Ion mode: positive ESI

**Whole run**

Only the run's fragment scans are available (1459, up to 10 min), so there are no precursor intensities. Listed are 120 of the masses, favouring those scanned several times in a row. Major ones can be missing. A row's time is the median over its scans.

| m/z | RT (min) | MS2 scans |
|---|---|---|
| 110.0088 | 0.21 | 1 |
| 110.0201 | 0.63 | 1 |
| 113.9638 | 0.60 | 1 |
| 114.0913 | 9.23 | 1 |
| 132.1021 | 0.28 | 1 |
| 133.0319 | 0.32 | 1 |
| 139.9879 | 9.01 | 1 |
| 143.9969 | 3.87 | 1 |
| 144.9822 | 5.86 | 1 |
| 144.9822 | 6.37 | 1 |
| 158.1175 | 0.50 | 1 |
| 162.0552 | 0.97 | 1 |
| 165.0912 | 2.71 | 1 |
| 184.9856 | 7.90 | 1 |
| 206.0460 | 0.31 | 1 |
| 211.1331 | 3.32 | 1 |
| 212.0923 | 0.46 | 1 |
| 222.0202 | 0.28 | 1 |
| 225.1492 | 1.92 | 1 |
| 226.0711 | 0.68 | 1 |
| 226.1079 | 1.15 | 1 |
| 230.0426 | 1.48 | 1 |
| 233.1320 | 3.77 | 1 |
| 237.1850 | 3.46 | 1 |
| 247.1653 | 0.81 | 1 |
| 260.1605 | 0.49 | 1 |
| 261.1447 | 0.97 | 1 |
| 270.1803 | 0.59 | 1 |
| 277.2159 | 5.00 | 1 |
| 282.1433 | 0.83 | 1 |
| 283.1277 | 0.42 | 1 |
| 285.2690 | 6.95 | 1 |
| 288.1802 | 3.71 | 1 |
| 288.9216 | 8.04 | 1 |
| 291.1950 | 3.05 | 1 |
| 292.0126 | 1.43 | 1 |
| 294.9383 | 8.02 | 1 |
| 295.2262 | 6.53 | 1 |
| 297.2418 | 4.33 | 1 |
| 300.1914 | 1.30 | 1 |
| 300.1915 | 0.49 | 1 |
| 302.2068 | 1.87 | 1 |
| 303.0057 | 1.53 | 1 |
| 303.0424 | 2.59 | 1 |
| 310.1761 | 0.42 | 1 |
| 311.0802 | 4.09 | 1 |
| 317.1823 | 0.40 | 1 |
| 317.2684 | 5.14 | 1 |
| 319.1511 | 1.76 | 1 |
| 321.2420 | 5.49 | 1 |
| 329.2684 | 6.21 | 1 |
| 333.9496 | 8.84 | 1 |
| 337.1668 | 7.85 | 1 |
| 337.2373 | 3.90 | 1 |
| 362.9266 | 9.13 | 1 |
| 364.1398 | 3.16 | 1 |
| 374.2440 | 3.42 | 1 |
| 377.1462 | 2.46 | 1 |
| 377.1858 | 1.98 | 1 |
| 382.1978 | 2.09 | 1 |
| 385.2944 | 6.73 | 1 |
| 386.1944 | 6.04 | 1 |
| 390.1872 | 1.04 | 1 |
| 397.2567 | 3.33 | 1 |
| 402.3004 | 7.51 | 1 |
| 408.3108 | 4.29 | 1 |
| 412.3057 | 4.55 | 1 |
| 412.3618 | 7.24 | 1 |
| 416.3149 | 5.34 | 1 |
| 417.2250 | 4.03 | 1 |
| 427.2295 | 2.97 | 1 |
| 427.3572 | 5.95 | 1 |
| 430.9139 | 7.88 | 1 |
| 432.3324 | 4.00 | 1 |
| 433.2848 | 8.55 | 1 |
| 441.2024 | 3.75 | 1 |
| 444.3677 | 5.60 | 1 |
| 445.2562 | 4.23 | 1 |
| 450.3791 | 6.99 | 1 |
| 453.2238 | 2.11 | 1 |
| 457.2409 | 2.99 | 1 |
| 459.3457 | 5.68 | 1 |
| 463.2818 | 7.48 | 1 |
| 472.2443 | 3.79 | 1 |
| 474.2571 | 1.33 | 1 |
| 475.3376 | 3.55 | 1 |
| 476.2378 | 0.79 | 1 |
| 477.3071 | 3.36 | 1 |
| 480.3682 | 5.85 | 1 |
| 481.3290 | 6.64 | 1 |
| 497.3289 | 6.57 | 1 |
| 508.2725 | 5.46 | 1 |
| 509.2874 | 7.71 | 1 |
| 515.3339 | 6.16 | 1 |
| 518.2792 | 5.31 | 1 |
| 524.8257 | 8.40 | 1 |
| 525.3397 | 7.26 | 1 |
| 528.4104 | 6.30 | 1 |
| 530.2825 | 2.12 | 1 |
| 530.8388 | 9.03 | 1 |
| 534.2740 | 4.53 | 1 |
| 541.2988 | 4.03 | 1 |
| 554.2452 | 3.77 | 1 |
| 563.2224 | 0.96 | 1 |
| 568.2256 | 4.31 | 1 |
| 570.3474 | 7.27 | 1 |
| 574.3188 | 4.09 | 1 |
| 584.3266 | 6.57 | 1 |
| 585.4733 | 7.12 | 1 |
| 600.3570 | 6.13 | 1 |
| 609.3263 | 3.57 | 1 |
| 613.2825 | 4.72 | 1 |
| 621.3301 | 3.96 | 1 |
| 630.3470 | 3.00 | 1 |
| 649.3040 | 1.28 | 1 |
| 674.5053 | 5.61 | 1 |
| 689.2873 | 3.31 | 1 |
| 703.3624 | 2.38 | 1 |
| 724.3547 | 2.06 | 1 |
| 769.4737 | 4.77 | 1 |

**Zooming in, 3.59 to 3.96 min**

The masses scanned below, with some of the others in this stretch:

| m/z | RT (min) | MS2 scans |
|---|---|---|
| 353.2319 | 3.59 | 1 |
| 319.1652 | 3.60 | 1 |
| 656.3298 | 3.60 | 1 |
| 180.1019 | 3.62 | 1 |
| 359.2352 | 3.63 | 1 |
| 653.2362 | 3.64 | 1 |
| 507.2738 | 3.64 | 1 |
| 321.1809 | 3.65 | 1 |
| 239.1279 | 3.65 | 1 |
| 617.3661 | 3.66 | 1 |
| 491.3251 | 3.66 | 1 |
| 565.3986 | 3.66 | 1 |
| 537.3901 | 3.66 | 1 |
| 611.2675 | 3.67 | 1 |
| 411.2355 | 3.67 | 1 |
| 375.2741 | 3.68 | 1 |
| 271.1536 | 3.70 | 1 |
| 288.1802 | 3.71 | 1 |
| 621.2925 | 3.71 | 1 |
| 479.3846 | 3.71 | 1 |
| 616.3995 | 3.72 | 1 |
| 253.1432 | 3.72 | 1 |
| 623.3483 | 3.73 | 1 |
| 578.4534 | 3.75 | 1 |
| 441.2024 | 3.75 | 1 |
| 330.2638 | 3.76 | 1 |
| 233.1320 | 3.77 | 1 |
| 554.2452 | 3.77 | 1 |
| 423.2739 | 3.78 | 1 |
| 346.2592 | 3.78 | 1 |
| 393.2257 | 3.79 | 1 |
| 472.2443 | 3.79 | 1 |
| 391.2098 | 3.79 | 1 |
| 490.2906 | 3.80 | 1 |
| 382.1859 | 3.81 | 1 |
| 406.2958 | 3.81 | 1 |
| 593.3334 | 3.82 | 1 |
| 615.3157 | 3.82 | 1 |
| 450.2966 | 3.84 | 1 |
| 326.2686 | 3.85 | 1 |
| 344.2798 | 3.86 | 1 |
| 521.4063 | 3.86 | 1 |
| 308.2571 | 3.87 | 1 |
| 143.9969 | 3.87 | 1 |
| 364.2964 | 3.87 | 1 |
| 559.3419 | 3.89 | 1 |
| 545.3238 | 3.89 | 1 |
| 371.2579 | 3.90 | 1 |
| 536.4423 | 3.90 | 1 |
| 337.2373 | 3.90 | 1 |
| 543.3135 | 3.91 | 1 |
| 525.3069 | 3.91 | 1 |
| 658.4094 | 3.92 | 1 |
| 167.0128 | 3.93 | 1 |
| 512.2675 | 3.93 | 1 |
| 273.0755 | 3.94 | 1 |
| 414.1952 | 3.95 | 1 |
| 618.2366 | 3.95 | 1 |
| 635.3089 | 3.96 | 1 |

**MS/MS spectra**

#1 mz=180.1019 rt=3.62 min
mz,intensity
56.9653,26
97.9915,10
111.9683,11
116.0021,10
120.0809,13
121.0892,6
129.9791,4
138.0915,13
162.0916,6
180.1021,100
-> Composition C10H14NO2+; not identified further.

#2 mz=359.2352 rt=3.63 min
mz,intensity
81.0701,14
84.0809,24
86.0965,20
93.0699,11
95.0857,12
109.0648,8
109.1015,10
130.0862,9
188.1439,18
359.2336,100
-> Small ions: 109.1015 C8H13+, 95.0857 C7H11+, 93.0699 C7H9+, 86.0965 C5H12N+, 84.0809 C5H10N+, 81.0701 C6H9+. Often a marker: 86.0965 (leucine or isoleucine immonium), 84.0809 (lysine or pipecolate immonium); isomers are possible.

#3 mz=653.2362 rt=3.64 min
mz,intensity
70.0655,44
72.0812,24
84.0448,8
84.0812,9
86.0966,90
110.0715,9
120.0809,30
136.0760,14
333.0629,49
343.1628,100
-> Small ions: 136.0760 C8H10NO+, 120.0809 C8H10N+, 86.0966 C5H12N+, 84.0812 C5H10N+, 84.0448 C4H6NO+, 72.0812 C4H10N+, 70.0655 C4H8N+. Often a marker: 120.0809 (phenylalanine immonium), 86.0966 (leucine or isoleucine immonium), 70.0655 (proline immonium); isomers are possible.

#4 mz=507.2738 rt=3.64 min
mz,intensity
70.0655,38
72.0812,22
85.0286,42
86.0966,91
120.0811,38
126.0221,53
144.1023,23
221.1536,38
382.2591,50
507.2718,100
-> Ion C23H43N2O8S+, likely [M+H]+ of C23H42N2O8S; structure open.
Ranked candidates for C23H42N2O8S [M+H]+: C[N+](C)(C)CC(CC(=O)[O-])OC(=O)CCCCCCCC=CCCCC(=O)NCCS(=O)(=O)O (in silico), p=0.11 | something else, p=0.89
Annotated peaks: m/z 507.2718 C23H43N2O8S+ (precursor) | m/z 382.2591 C21H36NO5+ loss of C2H7NO3S | m/z 221.1536 C14H21O2+ | m/z 144.1023 C7H14NO2+ | m/z 126.0221 C2H8NO3S+ | m/z 120.0811 C8H10N+ | m/z 86.0966 C5H12N+ | m/z 85.0286 C4H5O2+ | m/z 72.0812 C4H10N+ | m/z 70.0655 C4H8N+

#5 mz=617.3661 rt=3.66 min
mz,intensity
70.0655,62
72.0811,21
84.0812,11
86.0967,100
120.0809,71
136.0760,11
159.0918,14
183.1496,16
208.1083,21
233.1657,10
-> Ion C31H49N6O7+, likely [M+H]+ of C31H48N6O7; structure open.
Annotated peaks: m/z 233.1657 C14H21N2O+ | m/z 208.1083 C10H14N3O2+ | m/z 183.1496 C10H19N2O+ | m/z 159.0918 C10H11N2+ | m/z 136.0760 C8H10NO+ | m/z 120.0809 C8H10N+ | m/z 86.0967 C5H12N+ | m/z 84.0812 C5H10N+ | m/z 72.0811 C4H10N+ | m/z 70.0655 C4H8N+

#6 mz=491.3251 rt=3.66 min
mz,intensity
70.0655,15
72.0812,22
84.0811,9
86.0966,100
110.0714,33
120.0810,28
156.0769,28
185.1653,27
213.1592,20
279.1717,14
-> Tentatively CC(C)CC(N)C(=O)NC(CC(C)C)C(=O)NC(C(=O)NC(Cc1ccccc1)C(=O)O)C(C)C or a related isomer (C26H42N4O5, [M+H]+). Class: Polypeptides.
Annotated peaks: m/z 279.1717 C15H23N2O3+ | m/z 213.1592 C11H21N2O2+ | m/z 185.1653 C10H21N2O+ | m/z 156.0769 C6H10N3O2+ | m/z 120.0810 C8H10N+ | m/z 110.0714 C5H8N3+ | m/z 86.0966 C5H12N+ | m/z 84.0811 C5H10N+ | m/z 72.0812 C4H10N+ | m/z 70.0655 C4H8N+

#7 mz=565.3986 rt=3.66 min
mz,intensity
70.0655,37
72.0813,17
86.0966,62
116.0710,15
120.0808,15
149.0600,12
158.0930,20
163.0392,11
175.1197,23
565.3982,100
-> Tentatively Arg-CA, CC(CCC(=O)NC(CCCNC(=N)N)C(=O)O)C1CCC2C3C(O)CC4CC(O)CCC4(C)C3CC(O)C12C or a related isomer (C30H52N4O6, [M+H]+). Class: Steroids and steroid derivatives.
Annotated peaks: m/z 565.3982 C30H53N4O6+ (precursor) | m/z 175.1197 C6H15N4O2+ | m/z 163.0392 C9H7O3+ | m/z 158.0930 C6H12N3O2+ | m/z 149.0600 C9H9O2+ | m/z 120.0808 C8H10N+ | m/z 116.0710 C5H10NO2+ | m/z 86.0966 C5H12N+ | m/z 72.0813 C4H10N+ | m/z 70.0655 C4H8N+

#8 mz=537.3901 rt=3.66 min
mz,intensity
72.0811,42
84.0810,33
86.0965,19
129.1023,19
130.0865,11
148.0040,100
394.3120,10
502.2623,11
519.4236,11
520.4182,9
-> Ion C30H53N2O6+, likely [M+H]+ of C30H52N2O6; structure open. Class: Steroids and steroid derivatives.
Annotated peaks: m/z 394.3120 C27H40NO+ | m/z 130.0865 C6H12NO2+ | m/z 129.1023 C6H13N2O+ | m/z 86.0965 C5H12N+ | m/z 84.0810 C5H10N+ | m/z 72.0811 C4H10N+

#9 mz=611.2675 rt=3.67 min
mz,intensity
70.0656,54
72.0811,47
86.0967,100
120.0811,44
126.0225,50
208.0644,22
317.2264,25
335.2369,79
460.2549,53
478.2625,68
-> Ion formula probably C26H47N2O10S2+.
Annotated peaks: m/z 208.0644 C7H14NO4S+ | m/z 126.0225 C2H8NO3S+ | m/z 120.0811 C8H10N+ | m/z 86.0967 C5H12N+ | m/z 72.0811 C4H10N+ | m/z 70.0656 C4H8N+

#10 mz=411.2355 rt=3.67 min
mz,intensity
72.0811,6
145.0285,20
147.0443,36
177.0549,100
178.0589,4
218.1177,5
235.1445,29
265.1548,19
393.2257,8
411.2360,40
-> Ion formula probably C20H36NaO7+. Another ion of the same compound would help confirm this.
Annotated peaks: m/z 411.2360 C20H36NaO7+ (precursor) | m/z 393.2257 C20H34NaO6+ loss of H2O | m/z 177.0549 C10H9O3+ | m/z 147.0443 C9H7O2+ | m/z 145.0285 C9H5O2+

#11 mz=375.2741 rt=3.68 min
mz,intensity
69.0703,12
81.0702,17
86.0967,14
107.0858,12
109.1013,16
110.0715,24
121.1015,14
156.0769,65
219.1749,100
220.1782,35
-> Small ions: 121.1015 C9H13+, 109.1013 C8H13+, 107.0858 C8H11+, 86.0967 C5H12N+, 81.0702 C6H9+, 69.0703 C5H9+.

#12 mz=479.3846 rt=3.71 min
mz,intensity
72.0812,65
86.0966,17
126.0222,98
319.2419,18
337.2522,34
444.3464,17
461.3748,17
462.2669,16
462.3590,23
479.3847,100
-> Likely Putrescine-CA, CC(CCC(=O)NCCCCN)C1CCC2C3C(O)CC4CC(O)CCC4(C)C3CC(O)C12C or a close isomer (C28H50N2O4, [M+H]+). Class: Steroids and steroid derivatives.
Ranked candidates for C28H50N2O4 [M+H]+: Putrescine-CA, CC(CCC(=O)NCCCCN)C1CCC2C3C(O)CC4CC(O)CCC4(C)C3CC(O)C12C, p=0.15 | CC(CCC(=O)NCCCCN)C1CCC2C3C(O)C(O)C4CC(O)CCC4(C)C3CCC12C (in silico), p=0.07 | something else, p=0.78
Annotated peaks: m/z 479.3847 C28H51N2O4+ (precursor) | m/z 462.3590 C28H48NO4+ loss of NH3 | m/z 461.3748 C28H49N2O3+ loss of H2O | m/z 444.3464 C28H46NO3+ loss of H2O + NH3 | m/z 86.0966 C5H12N+ | m/z 72.0812 C4H10N+

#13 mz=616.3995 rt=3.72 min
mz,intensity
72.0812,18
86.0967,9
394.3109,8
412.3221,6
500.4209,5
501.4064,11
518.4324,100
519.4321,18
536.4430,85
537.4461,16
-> Ion C31H58N3O7S+, likely [M+H]+ of C31H57N3O7S; structure open. Class: Steroids and steroid derivatives.
Ranked candidates for C31H57N3O7S [M+H]+: CC(CCC(=O)NCCCCNCCCN)C1CCC2C3C(O)CC4CC(OS(=O)(=O)O)CCC4(C)C3CC(O)C12C (in silico), p=0.07 | CC(CCC(=O)NCCCNCCCCN)C1CCC2C3C(O)CC4CC(OS(=O)(=O)O)CCC4(C)C3CC(O)C12C (in silico), p=0.07 | something else, p=0.86
Annotated peaks: m/z 536.4430 C31H58N3O4+ loss of SO3 | m/z 518.4324 C31H56N3O3+ loss of H2O4S | m/z 501.4064 C28H57N2O3S+ loss of C3HNO4 | m/z 394.3109 C19H44N3O3S+ | m/z 86.0967 C5H12N+ | m/z 72.0812 C4H10N+

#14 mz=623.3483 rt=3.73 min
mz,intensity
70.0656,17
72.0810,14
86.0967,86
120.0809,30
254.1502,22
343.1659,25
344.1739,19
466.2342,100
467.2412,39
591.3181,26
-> Ion C34H47N4O7+, likely [M+H]+ of C34H46N4O7; structure open.
Annotated peaks: m/z 591.3181 C33H43N4O6+ loss of CH4O | m/z 466.2342 C26H32N3O5+ loss of C8H15NO2 | m/z 344.1739 C19H24N2O4+• | m/z 343.1659 C19H23N2O4+ | m/z 254.1502 C12H20N3O3+ | m/z 120.0809 C8H10N+ | m/z 86.0967 C5H12N+ | m/z 72.0810 C4H10N+ | m/z 70.0656 C4H8N+

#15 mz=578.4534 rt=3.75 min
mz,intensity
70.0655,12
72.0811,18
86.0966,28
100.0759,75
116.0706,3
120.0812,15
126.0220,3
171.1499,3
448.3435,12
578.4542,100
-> Ion formula probably C33H60N3O5+. This scan alone may not settle the call.
Ranked candidates for C33H59N3O5 [M+H]+: CC(=O)NCCCCNCCCNC(=O)CCC(C)C1CCC2C3C(O)C(O)C4CC(O)CCC4(C)C3CCC12C, p=0.26 | CC(=O)NCCCNCCCCNC(=O)CCC(C)C1CCC2C3C(O)CC4CC(O)CCC4(C)C3CC(O)C12C (in silico), p=0.03 | N-acetyl-spermidine-CA, CC(=O)NCCCCNCCCNC(=O)CCC(C)C1CCC2C3C(O)CC4CC(O)CCC4(C)C3CC(O)C12C, p=0.03 | something else, p=0.68
Annotated peaks: m/z 578.4542 C33H60N3O5+ (precursor) | m/z 448.3435 C27H46NO4+ loss of C6H14N2O | m/z 171.1499 C9H19N2O+ | m/z 120.0812 C8H10N+ | m/z 100.0759 C5H10NO+ | m/z 86.0966 C5H12N+ | m/z 72.0811 C4H10N+ | m/z 70.0655 C4H8N+

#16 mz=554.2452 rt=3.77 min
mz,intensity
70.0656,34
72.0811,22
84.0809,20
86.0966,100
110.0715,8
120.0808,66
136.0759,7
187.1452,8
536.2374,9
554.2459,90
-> Small ions: 120.0808 C8H10N+, 86.0966 C5H12N+, 84.0809 C5H10N+, 72.0811 C4H10N+, 70.0656 C4H8N+. Often a marker: 120.0808 (phenylalanine immonium), 86.0966 (leucine or isoleucine immonium), 84.0809 (lysine or pipecolate immonium); isomers are possible.

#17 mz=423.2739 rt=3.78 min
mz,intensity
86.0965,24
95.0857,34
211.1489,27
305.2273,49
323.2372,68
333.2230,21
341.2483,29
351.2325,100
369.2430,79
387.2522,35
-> Mass differences fit 2 H2O to 387.2522, 3 H2O to 369.2430. Small ions: 95.0857 C7H11+, 86.0965 C5H12N+. Often a marker: 86.0965 (leucine or isoleucine immonium); isomers are possible.

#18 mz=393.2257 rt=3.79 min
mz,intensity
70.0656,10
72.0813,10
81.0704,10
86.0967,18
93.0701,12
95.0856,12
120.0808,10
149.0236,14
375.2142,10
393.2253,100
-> Mass differences fit H2O to 375.2142. Small ions: 120.0808 C8H10N+, 95.0856 C7H11+, 93.0701 C7H9+, 86.0967 C5H12N+, 81.0704 C6H9+, 72.0813 C4H10N+, 70.0656 C4H8N+. Often a marker: 120.0808 (phenylalanine immonium), 86.0967 (leucine or isoleucine immonium), 70.0656 (proline immonium); isomers are possible.

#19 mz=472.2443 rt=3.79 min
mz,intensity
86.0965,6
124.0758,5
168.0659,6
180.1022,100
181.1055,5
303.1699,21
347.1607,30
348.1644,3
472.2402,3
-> Ion formula probably C25H34N3O6+. Another ion of the same compound would help confirm this.
Annotated peaks: m/z 472.2402 C25H34N3O6+ (precursor) | m/z 347.1607 C18H23N2O5+ loss of C7H11NO | m/z 303.1699 C17H23N2O3+ loss of C8H11NO3 | m/z 180.1022 C10H14NO2+ | m/z 168.0659 C8H10NO3+ | m/z 124.0758 C7H10NO+ | m/z 86.0965 C5H12N+

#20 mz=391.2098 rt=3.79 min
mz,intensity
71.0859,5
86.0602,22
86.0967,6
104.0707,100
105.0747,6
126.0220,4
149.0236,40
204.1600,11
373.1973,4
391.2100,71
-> Ion C20H32NaO6+, likely [M+Na]+ of C20H32O6; structure open. Some main peaks are unassigned, so the spectrum may be mixed.

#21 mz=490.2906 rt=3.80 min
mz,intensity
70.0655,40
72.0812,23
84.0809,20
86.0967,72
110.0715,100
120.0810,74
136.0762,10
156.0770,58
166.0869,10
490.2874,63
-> Candidate ion formulas, none certain: C26H40N3O6+ 0.52. The first would be C26H39N3O6 as [M+H]+. Under C26H40N3O6+: peaks explained: 166.0869 C9H12NO2+, 156.0770 C6H10N3O2+, 136.0762 C8H10NO+, 120.0810 C8H10N+, 110.0715 C5H8N3+, 86.0967 C5H12N+, 84.0809 C5H10N+, 72.0812 C4H10N+, 70.0655 C4H8N+.

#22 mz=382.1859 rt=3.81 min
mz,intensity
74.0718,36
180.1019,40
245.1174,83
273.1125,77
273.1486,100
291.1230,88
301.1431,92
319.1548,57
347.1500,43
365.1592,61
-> Composition C19H28NO7+; not identified further.
Annotated peaks: m/z 365.1592 C19H25O7+ loss of NH3 | m/z 347.1500 C19H23O6+ loss of H2O + NH3 | m/z 319.1548 C18H23O5+ loss of CH5NO2 | m/z 301.1431 C18H21O4+ | m/z 291.1230 C16H19O5+ loss of C3H9NO2 | m/z 273.1486 C17H21O3+ loss of C2H7NO4 | m/z 273.1125 C16H17O4+ | m/z 245.1174 C15H17O3+ loss of C4H11NO4 | m/z 180.1019 C10H14NO2+

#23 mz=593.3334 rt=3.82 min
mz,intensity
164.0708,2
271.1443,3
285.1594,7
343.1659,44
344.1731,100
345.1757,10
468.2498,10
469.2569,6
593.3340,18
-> Ion C33H45N4O6+, likely [M+H]+ of C33H44N4O6; structure open. Class: Tetrapyrroles and derivatives.
Ranked candidates for C33H44N4O6 [M+H]+: CCC1=C(C)C(Cc2[nH]c(C=C3N=C(CC4NC(=O)C(C)C4CC)C(C)=C3CCC(=O)O)c(CCC(=O)O)c2C)NC1=O (in silico), p=0.16 | something else, p=0.84
Annotated peaks: m/z 593.3340 C33H45N4O6+ (precursor) | m/z 469.2569 C28H37O6+ loss of C5H8N4 | m/z 468.2498 C26H34N3O5+ loss of C7H11NO | m/z 344.1731 C19H24N2O4+• | m/z 343.1659 C19H23N2O4+ | m/z 285.1594 C17H21N2O2+

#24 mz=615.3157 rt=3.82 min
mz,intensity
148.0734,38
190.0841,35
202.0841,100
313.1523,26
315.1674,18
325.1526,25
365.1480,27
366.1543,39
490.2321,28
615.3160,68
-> Appears at about the same time as scan 23, and the two masses fit one molecule, C33H44N4O6, as [M+H]+ there and [M+Na]+ here. [M+Na]+ of C33H44N4O6; best candidate, uncertain: Urobilinogen, CCC1=C(C)C(Cc2[nH]c(Cc3[nH]c(CC4NC(=O)C(C)=C4CC)c(C)c3CCC(=O)O)c(CCC(=O)O)c2C)NC1=O. Class: Tetrapyrroles and derivatives.
Ranked candidates for C33H44N4O6 [M+Na]+: Urobilinogen, CCC1=C(C)C(Cc2[nH]c(Cc3[nH]c(CC4NC(=O)C(C)=C4CC)c(C)c3CCC(=O)O)c(CCC(=O)O)c2C)NC1=O, p=0.64 | CCC1=C(C)C(Cc2[nH]c(Cc3[nH]c(CC4NC(=O)C(CC)=C4C)c(C)c3CCC(=O)O)c(CCC(=O)O)c2C)NC1=O, p=0.04 | something else, p=0.32
Annotated peaks: m/z 615.3160 C33H44N4NaO6+ (precursor) | m/z 202.0841 C10H13NNaO2+ | m/z 190.0841 C9H13NNaO2+ | m/z 148.0734 C7H11NNaO+

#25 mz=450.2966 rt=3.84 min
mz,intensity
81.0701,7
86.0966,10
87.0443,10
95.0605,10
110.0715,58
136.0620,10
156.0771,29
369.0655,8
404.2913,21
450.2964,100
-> Ion C24H40N3O5+, likely [M+H]+ of C24H39N3O5; structure open. Class: Carboxylic acids and derivatives.
Annotated peaks: m/z 450.2964 C24H40N3O5+ (precursor) | m/z 404.2913 C23H38N3O3+ loss of CH2O2 | m/z 156.0771 C6H10N3O2+ | m/z 110.0715 C5H8N3+ | m/z 95.0605 C5H7N2+ | m/z 87.0443 C4H7O2+ | m/z 86.0966 C5H12N+ | m/z 81.0701 C6H9+

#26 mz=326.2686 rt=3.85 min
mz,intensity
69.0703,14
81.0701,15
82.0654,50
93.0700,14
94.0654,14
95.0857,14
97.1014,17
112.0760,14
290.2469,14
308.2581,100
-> A weak lead: SPB 19:3;O3, C19H35NO3, [M+H]+.
Annotated peaks: m/z 308.2581 C19H34NO2+ loss of H2O | m/z 290.2469 C19H32NO+ loss of 2 H2O | m/z 112.0760 C6H10NO+ | m/z 97.1014 C7H13+ | m/z 95.0857 C7H11+ | m/z 94.0654 C6H8N+ | m/z 93.0700 C7H9+ | m/z 82.0654 C5H8N+ | m/z 81.0701 C6H9+ | m/z 69.0703 C5H9+

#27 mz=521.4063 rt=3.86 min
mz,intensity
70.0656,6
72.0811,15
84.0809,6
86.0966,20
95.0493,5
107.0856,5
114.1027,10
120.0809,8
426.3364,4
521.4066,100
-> Ion C29H53N4O4+, likely [M+H]+ of C29H52N4O4; structure open. Class: Steroids and steroid derivatives. This scan alone may not settle the call.
Ranked candidates for C29H52N4O4 [M+H]+: CC(CCC(=O)NCCCCNC(=N)N)C1CCC2C3C(O)C(O)C4CC(O)CCC4(C)C3CCC12C (in silico), p=0.18 | something else, p=0.82
Annotated peaks: m/z 521.4066 C29H53N4O4+ (precursor) | m/z 426.3364 C28H44NO2+ | m/z 120.0809 C8H10N+ | m/z 114.1027 C5H12N3+ | m/z 107.0856 C8H11+ | m/z 95.0493 C6H7O+ | m/z 86.0966 C5H12N+ | m/z 84.0809 C5H10N+ | m/z 72.0811 C4H10N+ | m/z 70.0656 C4H8N+

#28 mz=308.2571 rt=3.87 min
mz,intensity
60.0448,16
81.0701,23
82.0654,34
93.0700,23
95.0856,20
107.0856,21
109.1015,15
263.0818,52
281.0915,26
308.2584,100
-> Appears at about the same time as scan 26, and together they fit one molecule, C19H35NO3, as [M+H]+ there and [M+H-H2O]+ here. That would make the ion C19H34NO2+.
Annotated peaks: m/z 308.2584 C19H34NO2+ (precursor) | m/z 109.1015 C8H13+ loss of C11H21NO2 | m/z 107.0856 C8H11+ | m/z 95.0856 C7H11+ | m/z 93.0700 C7H9+ | m/z 81.0701 C6H9+

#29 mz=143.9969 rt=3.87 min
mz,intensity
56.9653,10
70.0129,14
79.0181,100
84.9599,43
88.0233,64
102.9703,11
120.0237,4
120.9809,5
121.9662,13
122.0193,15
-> Likely inorganic or metal-containing ion. This scan alone may not settle the call.

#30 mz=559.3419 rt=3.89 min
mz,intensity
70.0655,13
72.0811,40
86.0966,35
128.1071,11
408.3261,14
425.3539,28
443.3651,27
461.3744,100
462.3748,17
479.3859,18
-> Ion C28H51N2O7S+, likely [M+H]+ of C28H50N2O7S; structure open. Class: Steroids and steroid derivatives. This scan alone may not settle the call.
Ranked candidates for C28H50N2O7S [M+H]+: CC(CCC(=O)NCCCCN)C1CCC2C3C(O)CC4CC(OS(=O)(=O)O)CCC4(C)C3CC(O)C12C (in silico), p=0.14 | CC(CCC(=O)NCCCCN)C1CCC2C3C(O)CC4CC(O)CCC4(C)C3CC(OS(=O)(=O)O)C12C (in silico), p=0.03 | something else, p=0.83
Annotated peaks: m/z 479.3859 C28H51N2O4+ loss of SO3 | m/z 461.3744 C28H49N2O3+ loss of H2O4S | m/z 443.3651 C25H51N2O2S+ loss of C3O5 | m/z 408.3261 C25H44O4+• | m/z 128.1071 C7H14NO+ | m/z 86.0966 C5H12N+ | m/z 72.0811 C4H10N+ | m/z 70.0655 C4H8N+

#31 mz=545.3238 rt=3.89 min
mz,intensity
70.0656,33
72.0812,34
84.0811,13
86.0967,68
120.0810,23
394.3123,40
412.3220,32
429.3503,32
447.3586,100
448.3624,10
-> Ion C27H49N2O7S+, likely [M+H]+ of C27H48N2O7S; structure open. Class: Steroids and steroid derivatives. This scan alone may not settle the call.
Ranked candidates for C27H48N2O7S [M+H]+: CC(CCC(=O)NCCCN)C1CCC2C3C(O)CC4CC(OS(=O)(=O)O)CCC4(C)C3CC(O)C12C (in silico), p=0.13 | CC(CCC(=O)NCCCN)C1CCC2C3C(OS(=O)(=O)O)CC4CC(O)CCC4(C)C3CC(O)C12C (in silico), p=0.03 | something else, p=0.84
Annotated peaks: m/z 447.3586 C27H47N2O3+ loss of H2O4S | m/z 429.3503 C24H49N2O2S+ loss of C3O5 | m/z 394.3123 C24H44NOS+ loss of C3H5NO6 | m/z 120.0810 C8H10N+ | m/z 86.0967 C5H12N+ | m/z 84.0811 C5H10N+ | m/z 72.0812 C4H10N+ | m/z 70.0656 C4H8N+

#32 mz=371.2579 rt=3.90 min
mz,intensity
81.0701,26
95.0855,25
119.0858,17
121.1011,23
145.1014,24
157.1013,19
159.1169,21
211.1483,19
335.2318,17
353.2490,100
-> Mass differences fit H2O to 353.2490. Small ions: 159.1169 C12H15+, 157.1013 C12H13+, 145.1014 C11H13+, 121.1011 C9H13+, 119.0858 C9H11+, 95.0855 C7H11+, 81.0701 C6H9+.

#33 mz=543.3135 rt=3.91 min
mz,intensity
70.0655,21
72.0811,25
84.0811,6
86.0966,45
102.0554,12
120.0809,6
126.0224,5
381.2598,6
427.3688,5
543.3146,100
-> Ion formula probably C24H43N6O8+. This spectrum alone may not be enough to confirm it.
Annotated peaks: m/z 543.3146 C24H43N6O8+ (precursor) | m/z 120.0809 C8H10N+ | m/z 102.0554 C4H8NO2+ | m/z 86.0966 C5H12N+ | m/z 84.0811 C5H10N+ | m/z 72.0811 C4H10N+ | m/z 70.0655 C4H8N+

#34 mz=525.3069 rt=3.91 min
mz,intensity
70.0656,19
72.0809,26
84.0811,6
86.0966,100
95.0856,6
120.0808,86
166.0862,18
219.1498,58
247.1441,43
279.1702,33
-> Ion C29H41N4O5+, likely [M+H]+ of C29H40N4O5; structure open.
Ranked candidates for C29H40N4O5 [M+H]+: CC(C)CC(NC(=O)C(NC(=O)C(N)Cc1ccccc1)C(C)C)C(=O)NC(Cc1ccccc1)C(=O)O (in silico), p=0.18 | CCC(C)C(NC(=O)C(NC(=O)C(N)Cc1ccccc1)C(C)C)C(=O)NC(Cc1ccccc1)C(=O)O (in silico), p=0.05 | something else, p=0.77
Annotated peaks: m/z 279.1702 C15H23N2O3+ | m/z 247.1441 C14H19N2O2+ | m/z 219.1498 C13H19N2O+ | m/z 166.0862 C9H12NO2+ | m/z 120.0808 C8H10N+ | m/z 95.0856 C7H11+ | m/z 86.0966 C5H12N+ | m/z 84.0811 C5H10N+ | m/z 72.0809 C4H10N+ | m/z 70.0656 C4H8N+

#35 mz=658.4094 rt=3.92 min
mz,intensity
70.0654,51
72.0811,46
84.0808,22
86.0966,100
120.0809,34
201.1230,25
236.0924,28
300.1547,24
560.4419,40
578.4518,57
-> Mass differences fit SO3 to 578.4518. Small ions: 120.0809 C8H10N+, 86.0966 C5H12N+, 84.0808 C5H10N+, 72.0811 C4H10N+, 70.0654 C4H8N+. Often a marker: 120.0809 (phenylalanine immonium), 86.0966 (leucine or isoleucine immonium), 84.0808 (lysine or pipecolate immonium); isomers are possible.

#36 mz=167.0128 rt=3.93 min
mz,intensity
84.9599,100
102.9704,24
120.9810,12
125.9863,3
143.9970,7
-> Likely inorganic or metal-containing ion.

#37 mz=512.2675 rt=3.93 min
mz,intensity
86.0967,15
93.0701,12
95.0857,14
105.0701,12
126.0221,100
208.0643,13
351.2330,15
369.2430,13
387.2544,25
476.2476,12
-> Level 3: related to the [M+H-2H2O]+ ion of taurohyocholic acid, CC(CCC(=O)NCCS(=O)(=O)O)C1CCC2C3C(O)C(O)C4CC(O)CCC4(C)C3CCC12C, with +O2 (+31.9898 Da). That gives C26H42NO7S+. The scaffold is a hypothesis.
Annotated peaks: m/z 387.2544 C24H35O4+ loss of C2H7NO3S | m/z 369.2430 C24H33O3+ | m/z 351.2330 C24H31O2+ | m/z 208.0643 C7H14NO4S+ | m/z 126.0221 C2H8NO3S+ | m/z 105.0701 C8H9+ | m/z 95.0857 C7H11+ | m/z 93.0701 C7H9+

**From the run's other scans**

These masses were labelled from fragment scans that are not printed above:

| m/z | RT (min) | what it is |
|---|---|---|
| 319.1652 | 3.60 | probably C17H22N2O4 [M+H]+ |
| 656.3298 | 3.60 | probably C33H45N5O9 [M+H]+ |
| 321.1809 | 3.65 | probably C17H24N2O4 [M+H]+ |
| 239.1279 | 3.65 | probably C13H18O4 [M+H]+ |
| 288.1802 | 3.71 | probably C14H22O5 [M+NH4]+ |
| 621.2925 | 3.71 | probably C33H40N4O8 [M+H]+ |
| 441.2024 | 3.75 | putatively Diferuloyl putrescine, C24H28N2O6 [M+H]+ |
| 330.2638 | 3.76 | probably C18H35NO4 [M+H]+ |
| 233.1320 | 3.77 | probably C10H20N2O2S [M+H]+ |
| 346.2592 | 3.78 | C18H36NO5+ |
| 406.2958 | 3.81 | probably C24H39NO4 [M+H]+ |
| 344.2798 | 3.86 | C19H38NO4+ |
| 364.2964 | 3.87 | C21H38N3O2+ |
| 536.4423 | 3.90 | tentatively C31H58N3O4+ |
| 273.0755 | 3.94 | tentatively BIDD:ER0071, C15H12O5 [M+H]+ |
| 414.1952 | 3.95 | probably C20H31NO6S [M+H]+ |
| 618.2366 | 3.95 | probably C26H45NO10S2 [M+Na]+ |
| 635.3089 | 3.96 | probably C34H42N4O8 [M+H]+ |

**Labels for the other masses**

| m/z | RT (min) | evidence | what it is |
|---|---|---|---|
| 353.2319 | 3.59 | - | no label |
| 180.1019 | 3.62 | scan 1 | probably C10H14NO2+ |
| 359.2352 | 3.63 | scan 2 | no label |
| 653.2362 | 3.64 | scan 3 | no label |
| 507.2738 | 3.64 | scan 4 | probably C23H42N2O8S [M+H]+ |
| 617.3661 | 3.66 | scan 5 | probably C31H48N6O7 [M+H]+ |
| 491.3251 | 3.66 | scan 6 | tentatively CC(C)CC(N)C(=O)NC(CC(C)C)C(=O)NC(C(=O)NC(Cc1ccccc1)C(=O)O)C(C)C or an isomer, C26H42N4O5 [M+H]+ |
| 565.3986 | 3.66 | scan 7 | tentatively Arg-CA or an isomer, C30H52N4O6 [M+H]+ |
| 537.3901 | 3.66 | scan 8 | probably C30H52N2O6 [M+H]+ |
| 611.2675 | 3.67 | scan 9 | tentatively C26H47N2O10S2+ |
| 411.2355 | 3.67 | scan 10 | tentatively C20H36NaO7+ |
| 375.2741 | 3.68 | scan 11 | no label |
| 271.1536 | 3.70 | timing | probably [M+H]+ of the molecule that gives 288.1802 (C14H22O5) |
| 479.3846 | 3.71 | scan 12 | likely Putrescine-CA or an isomer, C28H50N2O4 [M+H]+ |
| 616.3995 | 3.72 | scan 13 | probably C31H57N3O7S [M+H]+ |
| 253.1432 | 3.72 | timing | probably [M+H-H2O]+ of the molecule that gives 288.1802 (C14H22O5) |
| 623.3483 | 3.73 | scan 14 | probably C34H46N4O7 [M+H]+ |
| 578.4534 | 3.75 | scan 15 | tentatively C33H60N3O5+ |
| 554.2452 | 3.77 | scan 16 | no label |
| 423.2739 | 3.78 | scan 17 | no label |
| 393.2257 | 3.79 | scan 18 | no label |
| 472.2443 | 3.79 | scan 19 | tentatively C25H34N3O6+ |
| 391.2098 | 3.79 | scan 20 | probably C20H32O6 [M+Na]+ (the spectrum may be mixed) |
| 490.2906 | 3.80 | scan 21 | no label |
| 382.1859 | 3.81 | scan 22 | C19H28NO7+ |
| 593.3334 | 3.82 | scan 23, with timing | probably [M+H]+ of the molecule that gives 615.3157 (tentatively Urobilinogen) |
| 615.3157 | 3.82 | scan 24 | tentatively Urobilinogen, C33H44N4O6 [M+Na]+ |
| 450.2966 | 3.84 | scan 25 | probably C24H39N3O5 [M+H]+ |
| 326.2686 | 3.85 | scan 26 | tentatively SPB 19:3;O3, C19H35NO3 [M+H]+ |
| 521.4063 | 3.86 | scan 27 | probably C29H52N4O4 [M+H]+ |
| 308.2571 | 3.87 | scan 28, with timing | probably [M+H-H2O]+ of the molecule that gives 326.2686 (tentatively SPB 19:3;O3) |
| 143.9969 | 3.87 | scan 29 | probably an inorganic or metal-containing ion |
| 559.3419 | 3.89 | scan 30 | probably C28H50N2O7S [M+H]+ |
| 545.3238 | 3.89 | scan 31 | probably C27H48N2O7S [M+H]+ |
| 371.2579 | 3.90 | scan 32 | no label |
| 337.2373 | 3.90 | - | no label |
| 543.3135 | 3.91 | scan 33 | tentatively C24H43N6O8+ |
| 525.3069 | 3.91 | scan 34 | probably C29H40N4O5 [M+H]+ |
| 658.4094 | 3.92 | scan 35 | no label |
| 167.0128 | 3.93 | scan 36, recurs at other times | probably an inorganic or metal-containing ion (perhaps background, or a peak's tail) |
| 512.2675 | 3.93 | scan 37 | C26H42NO7S+ |

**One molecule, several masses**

- At 3.71 min, 3 masses probably come from one molecule, C14H22O5: 288.1802 [M+NH4]+, 271.1536 [M+H]+ and 253.1432 [M+H-H2O]+.
- At 3.82 min, 2 masses probably come from one molecule, tentatively Urobilinogen (C33H44N4O6): 615.3157 [M+Na]+ and 593.3334 [M+H]+.
- At 3.85 min, 2 masses probably come from one molecule, tentatively SPB 19:3;O3 (C19H35NO3): 326.2686 [M+H]+ and 308.2571 [M+H-H2O]+.